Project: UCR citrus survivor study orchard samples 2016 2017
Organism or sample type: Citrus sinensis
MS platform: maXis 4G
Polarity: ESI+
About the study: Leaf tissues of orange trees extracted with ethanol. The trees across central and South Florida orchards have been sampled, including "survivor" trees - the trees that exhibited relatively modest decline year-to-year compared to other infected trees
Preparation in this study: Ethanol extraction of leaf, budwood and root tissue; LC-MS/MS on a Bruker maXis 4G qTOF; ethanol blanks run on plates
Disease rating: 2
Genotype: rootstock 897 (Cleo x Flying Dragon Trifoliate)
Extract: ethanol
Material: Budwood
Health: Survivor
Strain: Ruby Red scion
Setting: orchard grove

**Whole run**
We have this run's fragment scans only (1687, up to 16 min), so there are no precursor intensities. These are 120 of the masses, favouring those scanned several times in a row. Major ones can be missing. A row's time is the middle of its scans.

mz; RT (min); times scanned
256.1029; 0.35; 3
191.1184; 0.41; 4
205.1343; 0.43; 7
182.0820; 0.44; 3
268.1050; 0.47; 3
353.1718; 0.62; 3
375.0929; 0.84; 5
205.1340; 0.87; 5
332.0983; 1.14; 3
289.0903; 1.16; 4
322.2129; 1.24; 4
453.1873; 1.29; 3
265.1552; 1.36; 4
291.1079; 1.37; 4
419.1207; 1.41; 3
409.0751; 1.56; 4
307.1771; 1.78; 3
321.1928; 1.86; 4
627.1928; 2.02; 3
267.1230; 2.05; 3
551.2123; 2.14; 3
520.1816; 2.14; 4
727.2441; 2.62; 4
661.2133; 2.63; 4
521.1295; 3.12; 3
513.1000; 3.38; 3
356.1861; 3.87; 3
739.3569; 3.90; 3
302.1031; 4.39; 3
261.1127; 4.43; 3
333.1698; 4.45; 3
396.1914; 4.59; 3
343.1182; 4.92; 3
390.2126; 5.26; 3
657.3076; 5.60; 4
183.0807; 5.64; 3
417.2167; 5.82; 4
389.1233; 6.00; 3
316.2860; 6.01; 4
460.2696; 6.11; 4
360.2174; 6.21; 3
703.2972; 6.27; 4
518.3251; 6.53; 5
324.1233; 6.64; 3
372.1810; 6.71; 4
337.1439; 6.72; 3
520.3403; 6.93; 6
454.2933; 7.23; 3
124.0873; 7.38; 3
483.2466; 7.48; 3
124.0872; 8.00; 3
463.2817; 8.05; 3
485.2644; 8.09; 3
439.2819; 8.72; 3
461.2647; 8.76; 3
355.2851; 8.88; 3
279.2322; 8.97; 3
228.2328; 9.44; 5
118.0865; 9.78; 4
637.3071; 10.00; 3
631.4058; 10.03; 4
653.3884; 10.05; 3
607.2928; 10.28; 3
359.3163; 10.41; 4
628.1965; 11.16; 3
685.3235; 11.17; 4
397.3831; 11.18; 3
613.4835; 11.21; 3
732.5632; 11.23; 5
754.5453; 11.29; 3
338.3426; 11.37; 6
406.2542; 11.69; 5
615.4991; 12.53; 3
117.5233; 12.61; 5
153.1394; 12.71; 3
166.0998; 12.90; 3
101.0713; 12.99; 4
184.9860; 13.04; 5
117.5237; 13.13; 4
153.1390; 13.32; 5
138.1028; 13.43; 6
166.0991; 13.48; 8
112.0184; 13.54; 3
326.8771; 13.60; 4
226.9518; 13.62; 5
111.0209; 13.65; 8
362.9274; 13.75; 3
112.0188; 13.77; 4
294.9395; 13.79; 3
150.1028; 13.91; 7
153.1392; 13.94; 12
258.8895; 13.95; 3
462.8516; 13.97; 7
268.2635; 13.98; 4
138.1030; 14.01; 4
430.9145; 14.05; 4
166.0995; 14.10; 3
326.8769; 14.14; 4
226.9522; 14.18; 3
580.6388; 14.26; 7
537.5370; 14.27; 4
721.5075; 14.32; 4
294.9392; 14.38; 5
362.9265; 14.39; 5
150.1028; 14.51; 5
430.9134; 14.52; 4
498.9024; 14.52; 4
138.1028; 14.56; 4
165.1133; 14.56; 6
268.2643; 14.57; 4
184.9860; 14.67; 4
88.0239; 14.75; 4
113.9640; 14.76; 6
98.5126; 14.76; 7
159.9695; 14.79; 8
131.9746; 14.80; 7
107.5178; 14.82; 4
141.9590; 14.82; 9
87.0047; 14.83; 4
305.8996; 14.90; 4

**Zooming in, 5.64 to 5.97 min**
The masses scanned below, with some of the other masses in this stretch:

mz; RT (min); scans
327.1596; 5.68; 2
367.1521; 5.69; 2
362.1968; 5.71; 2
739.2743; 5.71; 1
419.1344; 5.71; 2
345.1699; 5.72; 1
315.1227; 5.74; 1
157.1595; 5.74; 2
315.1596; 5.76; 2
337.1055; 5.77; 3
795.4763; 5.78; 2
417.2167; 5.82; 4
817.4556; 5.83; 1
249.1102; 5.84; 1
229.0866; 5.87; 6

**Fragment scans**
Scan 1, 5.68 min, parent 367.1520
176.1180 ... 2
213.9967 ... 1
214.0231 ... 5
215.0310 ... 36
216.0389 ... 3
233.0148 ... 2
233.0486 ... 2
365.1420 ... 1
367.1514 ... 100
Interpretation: Ion C20H24NaO5+, likely [M+Na]+ of C20H24O5; structure open. This scan alone may not settle the call.
Assigned peaks:
- m/z 214.0231 C10H7NaO4+•
- m/z 215.0310 C10H8NaO4+
- m/z 367.1514 C20H24NaO5+ (precursor)

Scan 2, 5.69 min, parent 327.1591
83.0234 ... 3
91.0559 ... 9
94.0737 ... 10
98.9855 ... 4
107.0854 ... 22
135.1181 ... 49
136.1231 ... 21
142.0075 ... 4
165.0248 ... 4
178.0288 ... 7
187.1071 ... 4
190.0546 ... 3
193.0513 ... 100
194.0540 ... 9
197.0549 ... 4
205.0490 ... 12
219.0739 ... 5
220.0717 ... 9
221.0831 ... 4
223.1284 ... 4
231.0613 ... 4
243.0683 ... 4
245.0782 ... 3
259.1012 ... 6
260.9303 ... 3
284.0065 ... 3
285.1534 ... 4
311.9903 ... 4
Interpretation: Best ion formula, uncertain: C20H23O4+.

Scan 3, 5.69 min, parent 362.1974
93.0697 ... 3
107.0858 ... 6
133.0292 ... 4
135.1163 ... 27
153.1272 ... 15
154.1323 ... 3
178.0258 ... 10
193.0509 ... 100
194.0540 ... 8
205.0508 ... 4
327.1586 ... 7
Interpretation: Appears at about the same time as scan 1, and the two masses fit one molecule, C20H24O5, as [M+Na]+ there and [M+NH4]+ here. That would make the ion C20H28NO5+.

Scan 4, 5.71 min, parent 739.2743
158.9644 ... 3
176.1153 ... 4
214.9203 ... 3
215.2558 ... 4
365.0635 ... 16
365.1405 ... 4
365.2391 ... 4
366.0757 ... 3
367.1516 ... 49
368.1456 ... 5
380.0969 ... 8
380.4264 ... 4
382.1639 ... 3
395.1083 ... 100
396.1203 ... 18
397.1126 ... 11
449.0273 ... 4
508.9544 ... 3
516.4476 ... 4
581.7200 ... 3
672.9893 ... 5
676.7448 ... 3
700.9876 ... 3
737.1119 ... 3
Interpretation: Best ion formula, uncertain: C40H44NaO12+.
Assigned peaks:
- m/z 365.0635 C18H14NaO7+
- m/z 367.1516 C20H24NaO5+
- m/z 395.1083 C29H15O2+

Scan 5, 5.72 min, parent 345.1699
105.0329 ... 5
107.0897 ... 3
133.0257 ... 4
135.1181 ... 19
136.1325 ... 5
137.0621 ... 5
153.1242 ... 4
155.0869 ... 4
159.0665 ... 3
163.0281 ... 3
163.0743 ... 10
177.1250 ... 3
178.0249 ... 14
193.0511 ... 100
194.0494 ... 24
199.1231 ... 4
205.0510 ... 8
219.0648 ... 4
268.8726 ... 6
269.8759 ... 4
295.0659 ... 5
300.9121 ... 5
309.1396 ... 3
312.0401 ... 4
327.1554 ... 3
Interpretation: Comes out with scan 1, and the two masses fit one molecule, C20H24O5, as [M+Na]+ there and [M+H]+ here. The ion is then C20H25O5+.

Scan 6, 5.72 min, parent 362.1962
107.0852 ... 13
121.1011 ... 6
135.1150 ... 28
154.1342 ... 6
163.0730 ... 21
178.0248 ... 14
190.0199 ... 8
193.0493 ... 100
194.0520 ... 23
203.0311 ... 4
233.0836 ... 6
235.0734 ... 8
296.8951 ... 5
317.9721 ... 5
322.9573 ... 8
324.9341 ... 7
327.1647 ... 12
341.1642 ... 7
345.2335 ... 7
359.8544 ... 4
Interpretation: Appears at about the same time as scan 1, and together they fit one molecule, C20H24O5, as [M+Na]+ there and [M+NH4]+ here. That would make the ion C20H28NO5+.
Assigned peaks:
- m/z 107.0852 C8H11+
- m/z 121.1011 C9H13+
- m/z 193.0493 C10H9O4+

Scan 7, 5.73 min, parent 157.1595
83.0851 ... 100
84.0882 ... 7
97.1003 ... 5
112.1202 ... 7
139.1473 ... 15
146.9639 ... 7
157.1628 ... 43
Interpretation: Ion C10H21O+, likely [M+H]+ of C10H20O; structure open. This scan alone may not settle the call.
Assigned peaks:
- m/z 83.0851 C6H11+
Ranked candidates for C10H20O [M+H]+:
- Menthol(-), CC1CCC(C(C)C)C(O)C1 0.39
- Carvomenthol, CC(C)C1CCC(C)C(O)C1 0.09
- p-Menthan-4-ol, CC1CCC(O)(C(C)C)CC1 0.05
- none of these 0.47

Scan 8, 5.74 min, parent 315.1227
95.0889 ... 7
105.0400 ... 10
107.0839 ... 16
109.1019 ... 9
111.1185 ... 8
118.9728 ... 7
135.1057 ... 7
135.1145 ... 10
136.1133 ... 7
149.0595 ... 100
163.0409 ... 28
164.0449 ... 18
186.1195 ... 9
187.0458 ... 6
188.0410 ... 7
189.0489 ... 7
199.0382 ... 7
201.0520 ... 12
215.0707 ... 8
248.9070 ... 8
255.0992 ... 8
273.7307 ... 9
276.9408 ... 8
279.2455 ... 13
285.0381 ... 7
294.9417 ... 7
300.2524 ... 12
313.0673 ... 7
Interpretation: Best ion formula, uncertain: C18H19O5+.
Assigned peaks:
- m/z 109.1019 C8H13+
- m/z 149.0595 C9H9O2+
- m/z 215.0707 C13H11O3+

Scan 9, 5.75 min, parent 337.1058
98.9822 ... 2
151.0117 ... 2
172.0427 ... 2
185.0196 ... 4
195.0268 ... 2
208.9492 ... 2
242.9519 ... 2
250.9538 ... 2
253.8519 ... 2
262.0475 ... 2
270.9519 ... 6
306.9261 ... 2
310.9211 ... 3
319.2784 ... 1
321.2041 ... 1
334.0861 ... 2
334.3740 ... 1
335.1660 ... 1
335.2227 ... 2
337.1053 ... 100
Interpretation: Best ion formula, uncertain: C18H18NaO5+. Another ion of the same compound would help confirm this.

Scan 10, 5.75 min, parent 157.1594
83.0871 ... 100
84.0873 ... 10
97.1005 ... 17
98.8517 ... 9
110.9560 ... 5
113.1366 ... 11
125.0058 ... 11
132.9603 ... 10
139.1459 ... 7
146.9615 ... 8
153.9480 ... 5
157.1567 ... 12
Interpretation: Ion formula C10H21O+; adduct and structure open. This scan alone may not settle the call. Some main peaks are unassigned, so the spectrum may be mixed.

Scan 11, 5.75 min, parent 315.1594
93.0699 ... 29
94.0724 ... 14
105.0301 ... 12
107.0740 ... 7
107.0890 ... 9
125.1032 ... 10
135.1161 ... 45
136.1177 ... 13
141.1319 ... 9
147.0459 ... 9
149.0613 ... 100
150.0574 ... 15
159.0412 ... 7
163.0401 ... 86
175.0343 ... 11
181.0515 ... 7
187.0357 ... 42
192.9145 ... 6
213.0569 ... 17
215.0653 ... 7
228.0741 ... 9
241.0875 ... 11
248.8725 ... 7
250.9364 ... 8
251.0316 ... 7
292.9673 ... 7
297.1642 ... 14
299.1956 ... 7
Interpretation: Ion C19H23O4+, likely [M+H]+ of C19H22O4; structure open. Some main peaks are unassigned, so the spectrum may be mixed.

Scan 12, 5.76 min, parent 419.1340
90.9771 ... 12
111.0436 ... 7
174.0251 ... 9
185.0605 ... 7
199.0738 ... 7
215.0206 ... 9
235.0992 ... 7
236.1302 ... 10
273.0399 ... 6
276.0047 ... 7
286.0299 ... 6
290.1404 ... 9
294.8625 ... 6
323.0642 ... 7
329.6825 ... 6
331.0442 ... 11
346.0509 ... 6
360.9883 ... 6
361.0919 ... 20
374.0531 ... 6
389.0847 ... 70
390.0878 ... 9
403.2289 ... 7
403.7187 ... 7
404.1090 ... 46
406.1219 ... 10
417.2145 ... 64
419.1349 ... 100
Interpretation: Best ion formula, uncertain: C21H23O9+.

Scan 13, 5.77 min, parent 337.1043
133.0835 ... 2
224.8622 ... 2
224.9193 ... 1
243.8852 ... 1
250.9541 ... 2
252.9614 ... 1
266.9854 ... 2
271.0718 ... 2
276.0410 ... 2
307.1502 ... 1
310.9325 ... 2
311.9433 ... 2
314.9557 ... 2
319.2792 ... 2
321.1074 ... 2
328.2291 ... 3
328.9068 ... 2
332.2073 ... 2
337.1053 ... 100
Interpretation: Best ion formula, uncertain: C18H18NaO5+. Another ion of the same compound would help confirm this.

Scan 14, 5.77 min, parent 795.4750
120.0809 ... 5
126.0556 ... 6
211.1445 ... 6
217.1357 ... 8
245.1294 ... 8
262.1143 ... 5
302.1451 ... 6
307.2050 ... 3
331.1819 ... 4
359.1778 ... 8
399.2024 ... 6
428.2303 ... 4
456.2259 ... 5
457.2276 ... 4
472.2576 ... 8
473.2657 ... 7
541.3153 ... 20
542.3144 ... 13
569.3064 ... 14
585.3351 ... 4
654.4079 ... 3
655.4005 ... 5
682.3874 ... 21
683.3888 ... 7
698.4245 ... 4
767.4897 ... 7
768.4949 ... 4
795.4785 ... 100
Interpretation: Level 3: C41H62N8O8 | [M+H]+ | CC(C)CC1NC(=O)CNC(=O)CNC(=O)C(Cc2ccccc2)NC(=O)C2CCCN2C(=O)C2CCCN2C(=O)C(CC(C)C)NC(=O)C(CC(C)C)NC1=O or isomer.
Assigned peaks:
- m/z 120.0809 C8H10N+
- m/z 126.0556 C6H8NO2+
- m/z 211.1445 C11H19N2O2+
- m/z 359.1778 C12H23N8O5+
- m/z 456.2259 C23H30N5O5+
- m/z 457.2276 C18H31N7O7+•
- m/z 655.4005 C38H51N6O4+
- m/z 682.3874 C39H50N6O5+•
- m/z 698.4245 C36H56N7O7+
- m/z 795.4785 C41H63N8O8+ (precursor)

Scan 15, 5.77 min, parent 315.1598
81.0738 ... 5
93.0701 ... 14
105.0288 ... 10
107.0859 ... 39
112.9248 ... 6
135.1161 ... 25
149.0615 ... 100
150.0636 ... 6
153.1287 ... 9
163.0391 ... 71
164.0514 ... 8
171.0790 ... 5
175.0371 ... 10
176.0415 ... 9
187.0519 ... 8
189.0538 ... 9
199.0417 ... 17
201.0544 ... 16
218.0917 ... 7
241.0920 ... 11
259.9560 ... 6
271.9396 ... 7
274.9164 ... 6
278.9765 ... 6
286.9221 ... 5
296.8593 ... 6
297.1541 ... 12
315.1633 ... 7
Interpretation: Ion C19H23O4+, likely [M+H]+ of C19H22O4; structure open.
Assigned peaks:
- m/z 93.0701 C7H9+
- m/z 107.0859 C8H11+
- m/z 135.1161 C10H15+
- m/z 163.0391 C9H7O3+
- m/z 201.0544 C12H9O3+
- m/z 315.1633 C19H23O4+ (precursor)
Ranked candidates for C19H22O4 [M+H]+:
- Anisocoumarin h, CC(C)=CC(O)CC(C)=CCOc1ccc2ccc(=O)oc2c1 0.07
- C=C(C)C(O)CCC(C)=CCOc1ccc2ccc(=O)oc2c1 0.06
- 7-(8-hydroxy-3,7-dimethylocta-2,6-dienoxy)chromen-2-one, CC(=CCCC(C)=CCOc1ccc2ccc(=O)oc2c1)CO 0.05
- none of these 0.82

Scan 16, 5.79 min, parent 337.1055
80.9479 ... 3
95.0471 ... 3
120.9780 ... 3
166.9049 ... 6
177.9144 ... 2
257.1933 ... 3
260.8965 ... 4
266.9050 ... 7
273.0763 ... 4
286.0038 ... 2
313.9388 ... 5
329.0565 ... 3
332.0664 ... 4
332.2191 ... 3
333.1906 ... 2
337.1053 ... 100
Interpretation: Best ion formula, uncertain: C18H18NaO5+. Another ion of the same compound would help confirm this.

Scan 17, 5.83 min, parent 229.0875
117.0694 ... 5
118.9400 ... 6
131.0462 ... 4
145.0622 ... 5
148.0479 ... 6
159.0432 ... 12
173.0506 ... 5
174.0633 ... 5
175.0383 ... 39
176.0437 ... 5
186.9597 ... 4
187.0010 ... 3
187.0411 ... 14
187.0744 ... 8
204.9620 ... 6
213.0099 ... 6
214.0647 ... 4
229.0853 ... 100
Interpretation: Best ion formula, uncertain: C14H13O3+. This scan alone may not settle the call.

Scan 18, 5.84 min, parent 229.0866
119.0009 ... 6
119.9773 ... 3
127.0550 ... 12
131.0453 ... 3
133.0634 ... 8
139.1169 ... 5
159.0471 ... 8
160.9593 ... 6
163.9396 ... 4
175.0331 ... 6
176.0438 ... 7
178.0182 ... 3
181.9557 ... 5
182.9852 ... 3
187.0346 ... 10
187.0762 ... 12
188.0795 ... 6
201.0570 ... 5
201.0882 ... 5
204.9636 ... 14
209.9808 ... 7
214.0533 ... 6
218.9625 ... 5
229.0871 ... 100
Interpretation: Ion formula C14H13O3+; adduct and structure open. This scan alone may not settle the call.

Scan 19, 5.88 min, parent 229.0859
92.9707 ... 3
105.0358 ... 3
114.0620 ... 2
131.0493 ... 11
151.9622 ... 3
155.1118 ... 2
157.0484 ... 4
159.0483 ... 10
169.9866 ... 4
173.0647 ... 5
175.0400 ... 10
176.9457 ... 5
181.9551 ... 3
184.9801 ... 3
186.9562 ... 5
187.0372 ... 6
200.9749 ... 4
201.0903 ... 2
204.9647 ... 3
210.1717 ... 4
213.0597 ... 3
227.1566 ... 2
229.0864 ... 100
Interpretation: Ion formula C14H13O3+; adduct and structure open.

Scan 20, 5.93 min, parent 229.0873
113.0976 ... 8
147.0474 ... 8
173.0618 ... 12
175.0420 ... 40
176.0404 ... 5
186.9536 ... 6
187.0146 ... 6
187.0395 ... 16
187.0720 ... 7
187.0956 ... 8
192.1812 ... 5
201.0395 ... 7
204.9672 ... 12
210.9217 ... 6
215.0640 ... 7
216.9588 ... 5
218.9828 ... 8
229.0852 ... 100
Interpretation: Ion formula C14H13O3+; adduct and structure open. This scan alone may not settle the call.

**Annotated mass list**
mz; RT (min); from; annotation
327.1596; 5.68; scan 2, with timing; probably [M+H-H2O]+ of the molecule that gives 362.1968 (C20H24O5)
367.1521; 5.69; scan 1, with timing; probably [M+Na]+ of the molecule that gives 362.1968 (C20H24O5)
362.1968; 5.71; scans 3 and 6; probably C20H24O5 [M+NH4]+
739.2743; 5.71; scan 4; tentatively C40H44NaO12+
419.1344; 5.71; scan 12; tentatively C21H23O9+
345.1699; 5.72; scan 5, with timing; probably [M+H]+ of the molecule that gives 362.1968 (C20H24O5)
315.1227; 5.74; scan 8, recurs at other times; tentatively C18H19O5+ (perhaps background, or a peak's tail)
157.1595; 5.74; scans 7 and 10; probably C10H20O [M+H]+
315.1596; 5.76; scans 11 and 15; probably C19H22O4 [M+H]+ (the spectrum may be mixed)
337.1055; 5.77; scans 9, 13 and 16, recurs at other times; tentatively C18H18NaO5+ (perhaps background, or a peak's tail)
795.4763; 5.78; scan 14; tentatively CC(C)CC1NC(=O)CNC(=O)CNC(=O)C(Cc2ccccc2)NC(=O)C2CCCN2C(=O)C2CCCN2C(=O)C(CC(C)C)NC(=O)C(CC(C)C)NC1=O or an isomer, C41H62N8O8 [M+H]+
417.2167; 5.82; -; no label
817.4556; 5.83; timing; probably [M+Na]+ of the molecule that gives 795.4763 (C41H62N8O8)
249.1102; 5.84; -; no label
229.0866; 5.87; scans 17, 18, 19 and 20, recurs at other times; tentatively C14H13O3+ (perhaps background, or a peak's tail)

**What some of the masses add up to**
- At 5.71 min, 4 masses probably come from one molecule, C20H24O5: 362.1968 [M+NH4]+, 345.1699 [M+H]+, 367.1521 [M+Na]+ and 327.1596 [M+H-H2O]+.
- At 5.78 min, 2 masses probably come from one molecule, tentatively CC(C)CC1NC(=O)CNC(=O)CNC(=O)C(Cc2ccccc2)NC(=O)C2CCCN2C(=O)C2CCCN2C(=O)C(CC(C)C)NC(=O)C(CC(C)C)NC1=O or an isomer (C41H62N8O8): 795.4763 [M+H]+ and 817.4556 [M+Na]+.